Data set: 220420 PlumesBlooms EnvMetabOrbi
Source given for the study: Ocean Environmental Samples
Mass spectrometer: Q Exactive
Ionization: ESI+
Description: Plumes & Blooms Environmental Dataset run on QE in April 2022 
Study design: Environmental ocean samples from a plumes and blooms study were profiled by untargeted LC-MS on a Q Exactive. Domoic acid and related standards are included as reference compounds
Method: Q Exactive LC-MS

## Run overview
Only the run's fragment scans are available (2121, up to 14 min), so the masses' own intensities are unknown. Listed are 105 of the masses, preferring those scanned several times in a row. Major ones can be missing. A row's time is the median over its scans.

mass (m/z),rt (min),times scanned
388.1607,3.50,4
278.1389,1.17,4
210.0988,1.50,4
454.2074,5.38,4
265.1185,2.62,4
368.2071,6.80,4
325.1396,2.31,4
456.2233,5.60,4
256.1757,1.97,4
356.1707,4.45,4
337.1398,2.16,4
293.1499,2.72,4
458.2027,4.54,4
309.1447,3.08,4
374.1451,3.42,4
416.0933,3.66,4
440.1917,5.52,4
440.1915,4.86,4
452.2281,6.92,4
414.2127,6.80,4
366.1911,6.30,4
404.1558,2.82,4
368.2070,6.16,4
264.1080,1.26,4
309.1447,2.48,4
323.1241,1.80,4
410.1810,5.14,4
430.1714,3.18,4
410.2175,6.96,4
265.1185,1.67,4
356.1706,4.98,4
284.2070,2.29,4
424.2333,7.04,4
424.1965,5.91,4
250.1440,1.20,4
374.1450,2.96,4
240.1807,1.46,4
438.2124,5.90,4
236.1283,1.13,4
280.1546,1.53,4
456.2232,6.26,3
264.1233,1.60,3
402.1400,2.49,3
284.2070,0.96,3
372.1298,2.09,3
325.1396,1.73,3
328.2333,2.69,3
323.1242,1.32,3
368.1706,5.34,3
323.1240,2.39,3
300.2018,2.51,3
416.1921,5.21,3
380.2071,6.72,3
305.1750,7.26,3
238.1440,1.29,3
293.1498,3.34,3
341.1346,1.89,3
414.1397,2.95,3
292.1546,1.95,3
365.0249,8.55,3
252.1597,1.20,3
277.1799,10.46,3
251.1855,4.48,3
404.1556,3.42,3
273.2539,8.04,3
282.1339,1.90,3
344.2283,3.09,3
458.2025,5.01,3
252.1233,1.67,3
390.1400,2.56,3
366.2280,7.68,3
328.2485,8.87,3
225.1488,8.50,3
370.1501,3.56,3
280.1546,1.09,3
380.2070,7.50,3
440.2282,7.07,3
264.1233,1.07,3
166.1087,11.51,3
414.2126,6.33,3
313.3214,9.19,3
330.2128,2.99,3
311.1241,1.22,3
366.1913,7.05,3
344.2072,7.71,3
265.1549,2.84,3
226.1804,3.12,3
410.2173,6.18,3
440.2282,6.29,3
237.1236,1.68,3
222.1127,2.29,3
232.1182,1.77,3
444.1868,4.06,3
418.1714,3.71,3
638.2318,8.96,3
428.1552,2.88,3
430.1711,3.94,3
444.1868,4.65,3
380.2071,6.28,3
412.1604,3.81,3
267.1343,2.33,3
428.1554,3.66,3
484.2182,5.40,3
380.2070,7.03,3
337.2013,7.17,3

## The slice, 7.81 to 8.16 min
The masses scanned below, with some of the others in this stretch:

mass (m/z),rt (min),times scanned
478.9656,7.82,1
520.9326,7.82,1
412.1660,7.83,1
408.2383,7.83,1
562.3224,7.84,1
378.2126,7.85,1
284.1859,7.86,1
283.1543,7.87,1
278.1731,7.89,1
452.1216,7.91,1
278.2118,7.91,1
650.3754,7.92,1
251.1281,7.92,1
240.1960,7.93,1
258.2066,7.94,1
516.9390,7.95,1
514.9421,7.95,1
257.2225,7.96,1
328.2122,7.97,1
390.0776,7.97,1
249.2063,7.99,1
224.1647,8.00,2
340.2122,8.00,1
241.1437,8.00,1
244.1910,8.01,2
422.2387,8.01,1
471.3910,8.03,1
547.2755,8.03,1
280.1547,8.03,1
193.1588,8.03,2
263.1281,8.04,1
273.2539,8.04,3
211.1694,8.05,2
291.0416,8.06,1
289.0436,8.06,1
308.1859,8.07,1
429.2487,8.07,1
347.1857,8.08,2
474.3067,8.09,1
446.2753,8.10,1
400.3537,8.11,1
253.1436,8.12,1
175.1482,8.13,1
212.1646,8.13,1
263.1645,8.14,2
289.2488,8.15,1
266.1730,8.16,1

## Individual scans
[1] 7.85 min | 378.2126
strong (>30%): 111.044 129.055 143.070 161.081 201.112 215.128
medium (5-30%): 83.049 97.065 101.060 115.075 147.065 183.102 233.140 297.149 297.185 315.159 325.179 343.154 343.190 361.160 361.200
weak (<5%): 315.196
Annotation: Ion C17H32NO8+, likely [M+NH4]+ of C17H28O8; structure open.
Assigned peaks: 83.049 C5H7O+; 97.065 C6H9O+; 101.060 C5H9O2+; 111.044 C6H7O2+; 115.075 C6H11O2+; 129.055 C6H9O3+; 143.070 C7H11O3+; 147.065 C6H11O4+; 161.081 C7H13O4+; 183.102 C10H15O3+; 201.112 C10H17O4+; 215.128 C11H19O4+; 233.140 C11H21O5+
Chance of each structure for C17H28O8 [M+NH4]+: COC(=O)CCCCC(=O)OCCCCOC(=O)CCCCC(=O)O (in silico), p=0.07; O=C(O)CCCCCC(=O)OCCCCOC(=O)CCCCC(=O)O (in silico), p=0.04; other, p=0.89

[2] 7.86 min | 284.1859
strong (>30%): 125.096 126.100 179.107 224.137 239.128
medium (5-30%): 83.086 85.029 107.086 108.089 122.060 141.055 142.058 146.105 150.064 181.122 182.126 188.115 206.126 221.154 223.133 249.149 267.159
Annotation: Ion C15H26NO4+, likely [M+NH4]+ of C15H22O4; structure open.
Assigned peaks: 83.086 C6H11+; 85.029 C4H5O2+; 107.086 C8H11+; 125.096 C8H13O+; 141.055 C7H9O3+; 179.107 C11H15O2+; 181.122 C11H17O2+; 221.154 C14H21O2+ (CH5NO2 lost); 223.133 C13H19O3+ (C2H7NO lost); 239.128 C13H19O4+ (C2H7N lost); 249.149 C15H21O3+ (H2O + NH3 lost); 267.159 C15H23O4+ (NH3 lost)

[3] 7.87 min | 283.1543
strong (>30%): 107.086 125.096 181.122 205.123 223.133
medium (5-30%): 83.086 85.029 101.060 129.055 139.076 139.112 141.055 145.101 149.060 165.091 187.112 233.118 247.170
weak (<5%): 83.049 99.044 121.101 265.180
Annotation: The ion is C15H23O5+.
Assigned peaks: 83.049 C5H7O+; 83.086 C6H11+; 85.029 C4H5O2+; 99.044 C5H7O2+; 101.060 C5H9O2+; 107.086 C8H11+; 121.101 C9H13+; 125.096 C8H13O+; 129.055 C6H9O3+; 139.076 C8H11O2+; 139.112 C9H15O+; 141.055 C7H9O3+; 145.101 C11H13+; 149.060 C9H9O2+; 165.091 C10H13O2+; 181.122 C11H17O2+; 187.112 C13H15O+; 205.123 C13H17O2+ (C2H6O3 lost); 223.133 C13H19O3+ (C2H4O2 lost); 233.118 C14H17O3+

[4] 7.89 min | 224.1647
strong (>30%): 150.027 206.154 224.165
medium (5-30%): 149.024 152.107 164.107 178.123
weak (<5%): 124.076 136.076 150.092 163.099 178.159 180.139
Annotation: The ion is C13H22NO2+.
Assigned peaks: 150.092 C9H12NO+ (C4H10O lost); 152.107 C9H14NO+ (C4H8O lost); 164.107 C10H14NO+ (C3H8O lost); 178.123 C11H16NO+ (C2H6O lost); 206.154 C13H20NO+ (H2O lost); 224.165 C13H22NO2+ (precursor)

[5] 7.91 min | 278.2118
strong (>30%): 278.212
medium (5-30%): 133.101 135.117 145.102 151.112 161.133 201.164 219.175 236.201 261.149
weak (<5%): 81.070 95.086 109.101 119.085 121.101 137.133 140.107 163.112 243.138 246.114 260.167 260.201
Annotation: Ion C17H28NO2+, likely [M+H]+ of C17H27NO2; structure open.
Assigned peaks: 81.070 C6H9+; 95.086 C7H11+; 109.101 C8H13+; 119.085 C9H11+; 121.101 C9H13+; 133.101 C10H13+; 135.117 C10H15+; 137.133 C10H17+; 140.107 C8H14NO+; 145.102 C11H13+; 151.112 C10H15O+; 161.133 C12H17+; 163.112 C11H15O+; 201.164 C15H21+ (C2H7NO2 lost); 219.175 C15H23O+ (C2H5NO lost); 236.201 C15H26NO+ (C2H2O lost); 260.201 C17H26NO+ (H2O lost); 278.212 C17H28NO2+ (precursor)

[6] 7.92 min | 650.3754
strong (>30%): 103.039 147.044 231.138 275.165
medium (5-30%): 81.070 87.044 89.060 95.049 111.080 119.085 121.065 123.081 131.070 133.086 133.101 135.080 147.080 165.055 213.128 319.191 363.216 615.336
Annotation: Ion C31H56NO13+, likely [M+NH4]+ of C31H52O13; structure open.
Assigned peaks: 81.070 C6H9+; 87.044 C4H7O2+; 89.060 C4H9O2+; 95.049 C6H7O+; 103.039 C4H7O3+; 111.080 C7H11O+; 119.085 C9H11+; 121.065 C8H9O+; 123.081 C8H11O+; 131.070 C6H11O3+; 133.086 C6H13O3+; 133.101 C10H13+; 135.080 C9H11O+; 147.044 C9H7O2+; 147.080 C10H11O+; 165.055 C9H9O3+; 213.128 C15H17O+; 231.138 C15H19O2+; 275.165 C17H23O3+; 319.191 C19H27O4+

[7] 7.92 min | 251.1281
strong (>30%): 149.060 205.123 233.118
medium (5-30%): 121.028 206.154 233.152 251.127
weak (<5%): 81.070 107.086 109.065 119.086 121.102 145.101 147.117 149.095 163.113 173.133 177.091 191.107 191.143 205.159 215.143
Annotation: Ion C14H19O4+, likely [M+H]+ of C14H18O4; structure open. Likely class: Organooxygen compounds.
Assigned peaks: 121.028 C7H5O2+; 147.117 C11H15+; 149.060 C9H9O2+; 191.107 C12H15O2+ (C2H4O2 lost); 205.123 C13H17O2+ (CH2O2 lost); 233.118 C14H17O3+ (H2O lost); 251.127 C14H19O4+ (precursor)
Chance of each structure for C14H18O4 [M+H]+: 5-(4-ethoxyphenyl)-3-methyl-5-oxopentanoic acid, CCOc1ccc(C(=O)CC(C)CC(=O)O)cc1, p=0.22; 6-(4-ethoxyphenyl)-6-oxohexanoic acid, CCOc1ccc(C(=O)CCCCC(=O)O)cc1, p=0.17; other, p=0.61

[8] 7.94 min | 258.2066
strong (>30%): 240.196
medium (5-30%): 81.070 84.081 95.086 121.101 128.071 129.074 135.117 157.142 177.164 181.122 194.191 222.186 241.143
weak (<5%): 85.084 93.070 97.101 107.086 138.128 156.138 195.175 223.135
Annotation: Ion C14H28NO3+, likely [M+H]+ of C14H27NO3; structure open. Likely class: Fatty Acyls.
Assigned peaks: 81.070 C6H9+; 84.081 C5H10N+; 95.086 C7H11+; 97.101 C7H13+; 121.101 C9H13+; 128.071 C6H10NO2+; 135.117 C10H15+; 156.138 C9H18NO+; 177.164 C13H21+; 181.122 C11H17O2+; 194.191 C13H24N+ (CH2O2 + H2O lost); 195.175 C13H23O+ (CH5NO2 lost); 222.186 C14H24NO+ (2 H2O lost); 240.196 C14H26NO2+ (H2O lost)
Chance of each structure for C14H27NO3 [M+H]+: 14-amino-14-oxotetradecanoic acid, NC(=O)CCCCCCCCCCCCC(=O)O (in silico), p=0.12; 14-amino-7-oxotetradecanoic acid, NCCCCCCCC(=O)CCCCCC(=O)O, p=0.06; other, p=0.82

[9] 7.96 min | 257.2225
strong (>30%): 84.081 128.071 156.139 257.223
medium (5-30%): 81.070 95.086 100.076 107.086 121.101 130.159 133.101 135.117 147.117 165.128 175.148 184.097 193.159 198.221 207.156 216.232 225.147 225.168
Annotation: The ion is C14H29N2O2+. This ion alone may not settle the call.
Assigned peaks: 81.070 C6H9+; 84.081 C5H10N+; 95.086 C7H11+; 100.076 C5H10NO+; 107.086 C8H11+; 121.101 C9H13+; 128.071 C6H10NO2+; 130.159 C8H20N+; 133.101 C10H13+; 135.117 C10H15+; 147.117 C11H15+; 156.139 C9H18NO+; 165.128 C11H17O+; 175.148 C13H19+; 193.159 C13H21O+; 198.221 C13H28N+ (CHNO2 lost); 257.223 C14H29N2O2+ (precursor)

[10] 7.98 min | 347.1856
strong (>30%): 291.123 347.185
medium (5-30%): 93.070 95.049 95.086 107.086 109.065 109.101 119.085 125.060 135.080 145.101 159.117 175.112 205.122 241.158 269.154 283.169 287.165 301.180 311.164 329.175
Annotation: The ion is C20H27O5+.
Assigned peaks: 93.070 C7H9+; 95.049 C6H7O+; 95.086 C7H11+; 107.086 C8H11+; 109.065 C7H9O+; 109.101 C8H13+; 119.085 C9H11+; 125.060 C7H9O2+; 135.080 C9H11O+; 145.101 C11H13+; 159.117 C12H15+; 175.112 C12H15O+; 205.122 C13H17O2+; 241.158 C17H21O+; 269.154 C18H21O2+ (C2H6O3 lost); 283.169 C19H23O2+ (CH2O2 + H2O lost); 287.165 C18H23O3+ (C2H4O2 lost); 291.123 C16H19O5+ (C4H8 lost); 301.180 C19H25O3+ (CH2O2 lost); 311.164 C20H23O3+ (2 H2O lost); 329.175 C20H25O4+ (H2O lost); 347.185 C20H27O5+ (precursor)

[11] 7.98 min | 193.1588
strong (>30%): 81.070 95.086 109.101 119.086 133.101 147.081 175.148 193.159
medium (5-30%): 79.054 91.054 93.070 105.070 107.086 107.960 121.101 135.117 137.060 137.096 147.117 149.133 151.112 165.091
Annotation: The ion is C13H21O+.
Assigned peaks: 79.054 C6H7+; 81.070 C6H9+; 91.054 C7H7+; 93.070 C7H9+; 95.086 C7H11+ (C6H10O lost); 105.070 C8H9+ (C5H12O lost); 107.086 C8H11+ (C5H10O lost); 109.101 C8H13+ (C5H8O lost); 119.086 C9H11+ (C4H10O lost); 121.101 C9H13+ (C4H8O lost); 133.101 C10H13+ (C3H8O lost); 135.117 C10H15+ (C3H6O lost); 137.096 C9H13O+ (C4H8 lost); 147.117 C11H15+ (C2H6O lost); 149.133 C11H17+ (C2H4O lost); 151.112 C10H15O+ (C3H6 lost); 175.148 C13H19+ (H2O lost); 193.159 C13H21O+ (precursor)

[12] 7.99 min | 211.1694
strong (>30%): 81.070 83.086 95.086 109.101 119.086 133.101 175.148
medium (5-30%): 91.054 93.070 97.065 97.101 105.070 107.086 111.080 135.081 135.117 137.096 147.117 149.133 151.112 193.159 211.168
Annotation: The ion is C13H23O2+.
Assigned peaks: 81.070 C6H9+; 83.086 C6H11+; 91.054 C7H7+; 93.070 C7H9+; 95.086 C7H11+; 97.065 C6H9O+; 97.101 C7H13+; 105.070 C8H9+; 107.086 C8H11+; 109.101 C8H13+; 111.080 C7H11O+; 133.101 C10H13+; 135.117 C10H15+ (C3H8O2 lost); 137.096 C9H13O+ (C4H10O lost); 147.117 C11H15+; 149.133 C11H17+ (C2H6O2 lost); 151.112 C10H15O+ (C3H8O lost); 175.148 C13H19+ (2 H2O lost); 193.159 C13H21O+ (H2O lost); 211.168 C13H23O2+ (precursor)

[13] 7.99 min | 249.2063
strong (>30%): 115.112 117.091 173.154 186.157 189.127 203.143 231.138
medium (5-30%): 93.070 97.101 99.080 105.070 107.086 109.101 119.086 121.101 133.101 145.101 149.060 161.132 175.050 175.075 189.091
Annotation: Ion C13H29O4+, likely [M+H]+ of C13H28O4; structure open. Likely class: Organooxygen compounds.
Assigned peaks: 93.070 C7H9+; 97.101 C7H13+; 99.080 C6H11O+; 105.070 C8H9+; 107.086 C8H11+; 109.101 C8H13+; 115.112 C7H15O+; 117.091 C6H13O2+; 119.086 C9H11+; 121.101 C9H13+; 133.101 C10H13+; 161.132 C12H17+; 173.154 C10H21O2+ (C3H8O2 lost)

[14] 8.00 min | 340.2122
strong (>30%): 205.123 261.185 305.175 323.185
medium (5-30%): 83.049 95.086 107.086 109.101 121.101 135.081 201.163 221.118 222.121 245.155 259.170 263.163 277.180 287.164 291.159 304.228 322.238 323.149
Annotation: Ion C18H30NO5+, likely [M+NH4]+ of C18H26O5; structure open.
Assigned peaks: 83.049 C5H7O+; 95.086 C7H11+; 107.086 C8H11+; 109.101 C8H13+; 121.101 C9H13+; 135.081 C9H11O+; 205.123 C13H17O2+; 221.118 C13H17O3+; 245.155 C16H21O2+; 259.170 C17H23O2+; 261.185 C17H25O2+ (CH5NO3 lost); 277.180 C17H25O3+ (CH5NO2 lost); 287.164 C18H23O3+ (2 H2O + NH3 lost); 291.159 C17H23O4+; 305.175 C18H25O4+ (H2O + NH3 lost); 323.185 C18H27O5+ (NH3 lost)

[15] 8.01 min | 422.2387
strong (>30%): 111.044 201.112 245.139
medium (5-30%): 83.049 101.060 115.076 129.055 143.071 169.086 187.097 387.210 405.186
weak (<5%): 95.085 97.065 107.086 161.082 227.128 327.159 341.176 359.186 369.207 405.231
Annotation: Ion C19H36NO9+, likely [M+NH4]+ of C19H32O9; structure open.
Assigned peaks: 83.049 C5H7O+; 101.060 C5H9O2+; 111.044 C6H7O2+; 115.076 C6H11O2+; 129.055 C6H9O3+; 143.071 C7H11O3+; 161.082 C7H13O4+; 169.086 C9H13O3+; 187.097 C9H15O4+; 201.112 C10H17O4+; 245.139 C12H21O5+

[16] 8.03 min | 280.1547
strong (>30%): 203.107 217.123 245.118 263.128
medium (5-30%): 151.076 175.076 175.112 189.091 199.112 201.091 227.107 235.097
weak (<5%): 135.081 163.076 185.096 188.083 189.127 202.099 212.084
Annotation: Ion C15H22NO4+, likely [M+NH4]+ of C15H18O4; structure open.
Assigned peaks: 151.076 C9H11O2+; 175.076 C11H11O2+; 175.112 C12H15O+; 189.091 C12H13O2+ (C3H9NO2 lost); 199.112 C14H15O+; 201.091 C13H13O2+; 203.107 C13H15O2+ (C2H7NO2 lost); 217.123 C14H17O2+ (CH5NO2 lost); 227.107 C15H15O2+ (2 H2O + NH3 lost); 235.097 C13H15O4+ (C2H7N lost); 245.118 C15H17O3+ (H2O + NH3 lost); 263.128 C15H19O4+ (NH3 lost)

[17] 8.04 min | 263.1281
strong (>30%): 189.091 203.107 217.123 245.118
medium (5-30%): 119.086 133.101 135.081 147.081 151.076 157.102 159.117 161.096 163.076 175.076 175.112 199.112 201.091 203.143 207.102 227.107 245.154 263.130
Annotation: Appears at about the same time as scan 16, and the two masses fit one molecule, C15H18O4, as [M+NH4]+ there and [M+H]+ here. The ion is then C15H19O4+.
Assigned peaks: 119.086 C9H11+; 133.101 C10H13+; 135.081 C9H11O+; 147.081 C10H11O+; 151.076 C9H11O2+; 157.102 C12H13+; 159.117 C12H15+; 161.096 C11H13O+; 163.076 C10H11O2+; 175.076 C11H11O2+ (C4H8O2 lost); 175.112 C12H15O+ (C3H4O3 lost); 189.091 C12H13O2+ (C3H6O2 lost); 199.112 C14H15O+ (CH2O2 + H2O lost); 201.091 C13H13O2+ (C2H6O2 lost); 203.107 C13H15O2+ (C2H4O2 lost); 207.102 C12H15O3+ (C3H4O lost); 217.123 C14H17O2+ (CH2O2 lost); 227.107 C15H15O2+ (2 H2O lost); 245.118 C15H17O3+ (H2O lost); 263.130 C15H19O4+ (precursor)

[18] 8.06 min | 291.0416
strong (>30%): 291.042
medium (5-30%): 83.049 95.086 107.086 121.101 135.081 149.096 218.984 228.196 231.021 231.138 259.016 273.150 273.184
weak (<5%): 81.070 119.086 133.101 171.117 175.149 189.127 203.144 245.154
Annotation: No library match. Candidate ion formulas, none certain: C14H12O5P+, score 0.46. Losses from the precursor: CH4O to 259.016, C2H4O2 to 231.021. By mass alone: 83.049 C5H7O+, 81.070 C6H9+.

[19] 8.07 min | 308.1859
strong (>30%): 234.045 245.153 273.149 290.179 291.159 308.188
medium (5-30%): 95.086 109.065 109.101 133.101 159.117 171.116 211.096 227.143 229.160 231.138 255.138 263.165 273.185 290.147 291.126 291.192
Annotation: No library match. No formula scored well. Losses from the precursor: NH3 to 291.159, H2O + NH3 to 273.149, CH3NO to 263.165. By mass alone: 159.117 C12H15+, 133.101 C10H13+, 109.101 C8H13+, 109.065 C7H9O+, 95.086 C7H11+.

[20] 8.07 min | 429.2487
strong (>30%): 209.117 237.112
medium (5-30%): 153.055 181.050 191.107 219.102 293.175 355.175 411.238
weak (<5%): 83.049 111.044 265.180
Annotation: The ion is C22H37O8+.
Assigned peaks: 153.055 C8H9O3+; 181.050 C9H9O4+; 191.107 C12H15O2+; 209.117 C12H17O3+; 219.102 C13H15O3+; 237.112 C13H17O4+; 293.175 C17H25O4+; 355.175 C18H27O7+ (C4H10O lost); 411.238 C22H35O7+ (H2O lost)

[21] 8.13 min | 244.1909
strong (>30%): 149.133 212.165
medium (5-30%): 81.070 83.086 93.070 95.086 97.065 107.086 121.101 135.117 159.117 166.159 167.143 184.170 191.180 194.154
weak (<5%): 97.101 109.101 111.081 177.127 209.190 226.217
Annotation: The ion is C13H26NO3+.
Assigned peaks: 81.070 C6H9+; 83.086 C6H11+; 93.070 C7H9+; 95.086 C7H11+; 97.065 C6H9O+; 97.101 C7H13+; 107.086 C8H11+; 109.101 C8H13+; 111.081 C7H11O+; 121.101 C9H13+; 135.117 C10H15+; 149.133 C11H17+; 159.117 C12H15+; 166.159 C11H20N+ (C2H6O3 lost); 167.143 C11H19O+ (C2H7NO2 lost); 177.127 C12H17O+; 184.170 C11H22NO+ (C2H4O2 lost); 194.154 C12H20NO+; 212.165 C12H22NO2+ (CH4O lost)

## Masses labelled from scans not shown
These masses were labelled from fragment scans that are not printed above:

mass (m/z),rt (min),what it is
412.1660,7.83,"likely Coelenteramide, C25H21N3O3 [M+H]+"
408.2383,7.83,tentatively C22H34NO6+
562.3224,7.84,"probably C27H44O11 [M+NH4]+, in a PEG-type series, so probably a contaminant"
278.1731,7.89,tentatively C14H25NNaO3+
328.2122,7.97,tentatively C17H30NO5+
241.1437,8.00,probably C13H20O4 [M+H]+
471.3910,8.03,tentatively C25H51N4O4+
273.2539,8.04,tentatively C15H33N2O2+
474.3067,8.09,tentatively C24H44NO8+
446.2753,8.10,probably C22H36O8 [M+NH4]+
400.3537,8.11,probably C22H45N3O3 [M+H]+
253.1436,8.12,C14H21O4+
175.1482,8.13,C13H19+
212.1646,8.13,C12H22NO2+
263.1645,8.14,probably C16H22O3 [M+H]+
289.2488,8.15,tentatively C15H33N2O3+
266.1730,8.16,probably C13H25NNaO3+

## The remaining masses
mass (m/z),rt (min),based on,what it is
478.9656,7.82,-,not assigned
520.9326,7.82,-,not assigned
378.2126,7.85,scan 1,probably C17H28O8 [M+NH4]+
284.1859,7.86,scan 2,probably C15H22O4 [M+NH4]+
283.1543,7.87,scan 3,C15H23O5+
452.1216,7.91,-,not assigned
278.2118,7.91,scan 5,probably C17H27NO2 [M+H]+
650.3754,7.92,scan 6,probably C31H52O13 [M+NH4]+
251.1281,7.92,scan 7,probably C14H18O4 [M+H]+
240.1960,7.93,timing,probably [M+H-H2O]+ of the molecule that gives 258.2066 (C14H27NO3)
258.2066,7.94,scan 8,probably C14H27NO3 [M+H]+
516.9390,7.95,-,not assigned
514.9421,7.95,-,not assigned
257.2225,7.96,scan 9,probably C14H29N2O2+
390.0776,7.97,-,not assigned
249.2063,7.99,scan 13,probably C13H28O4 [M+H]+
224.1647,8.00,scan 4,C13H22NO2+
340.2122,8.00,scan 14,probably C18H26O5 [M+NH4]+
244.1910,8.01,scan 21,C13H26NO3+
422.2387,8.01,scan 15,probably C19H32O9 [M+NH4]+
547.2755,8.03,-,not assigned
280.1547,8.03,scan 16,probably C15H18O4 [M+NH4]+
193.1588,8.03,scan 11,C13H21O+
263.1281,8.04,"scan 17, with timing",probably [M+H]+ of the molecule that gives 280.1547 (C15H18O4)
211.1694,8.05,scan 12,C13H23O2+
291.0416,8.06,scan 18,not assigned
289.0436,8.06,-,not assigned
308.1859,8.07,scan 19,not assigned
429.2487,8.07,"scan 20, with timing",probably [M+H]+ of the molecule that gives 446.2753 (C22H36O8)
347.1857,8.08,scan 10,C20H27O5+

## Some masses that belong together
- At 7.94 min, 2 masses probably come from one molecule, C14H27NO3: 258.2066 [M+H]+ and 240.1960 [M+H-H2O]+.
- At 8.03 min, 2 masses probably come from one molecule, C15H18O4: 280.1547 [M+NH4]+ and 263.1281 [M+H]+.
- At 8.10 min, 2 masses probably come from one molecule, C22H36O8: 446.2753 [M+NH4]+ and 429.2487 [M+H]+.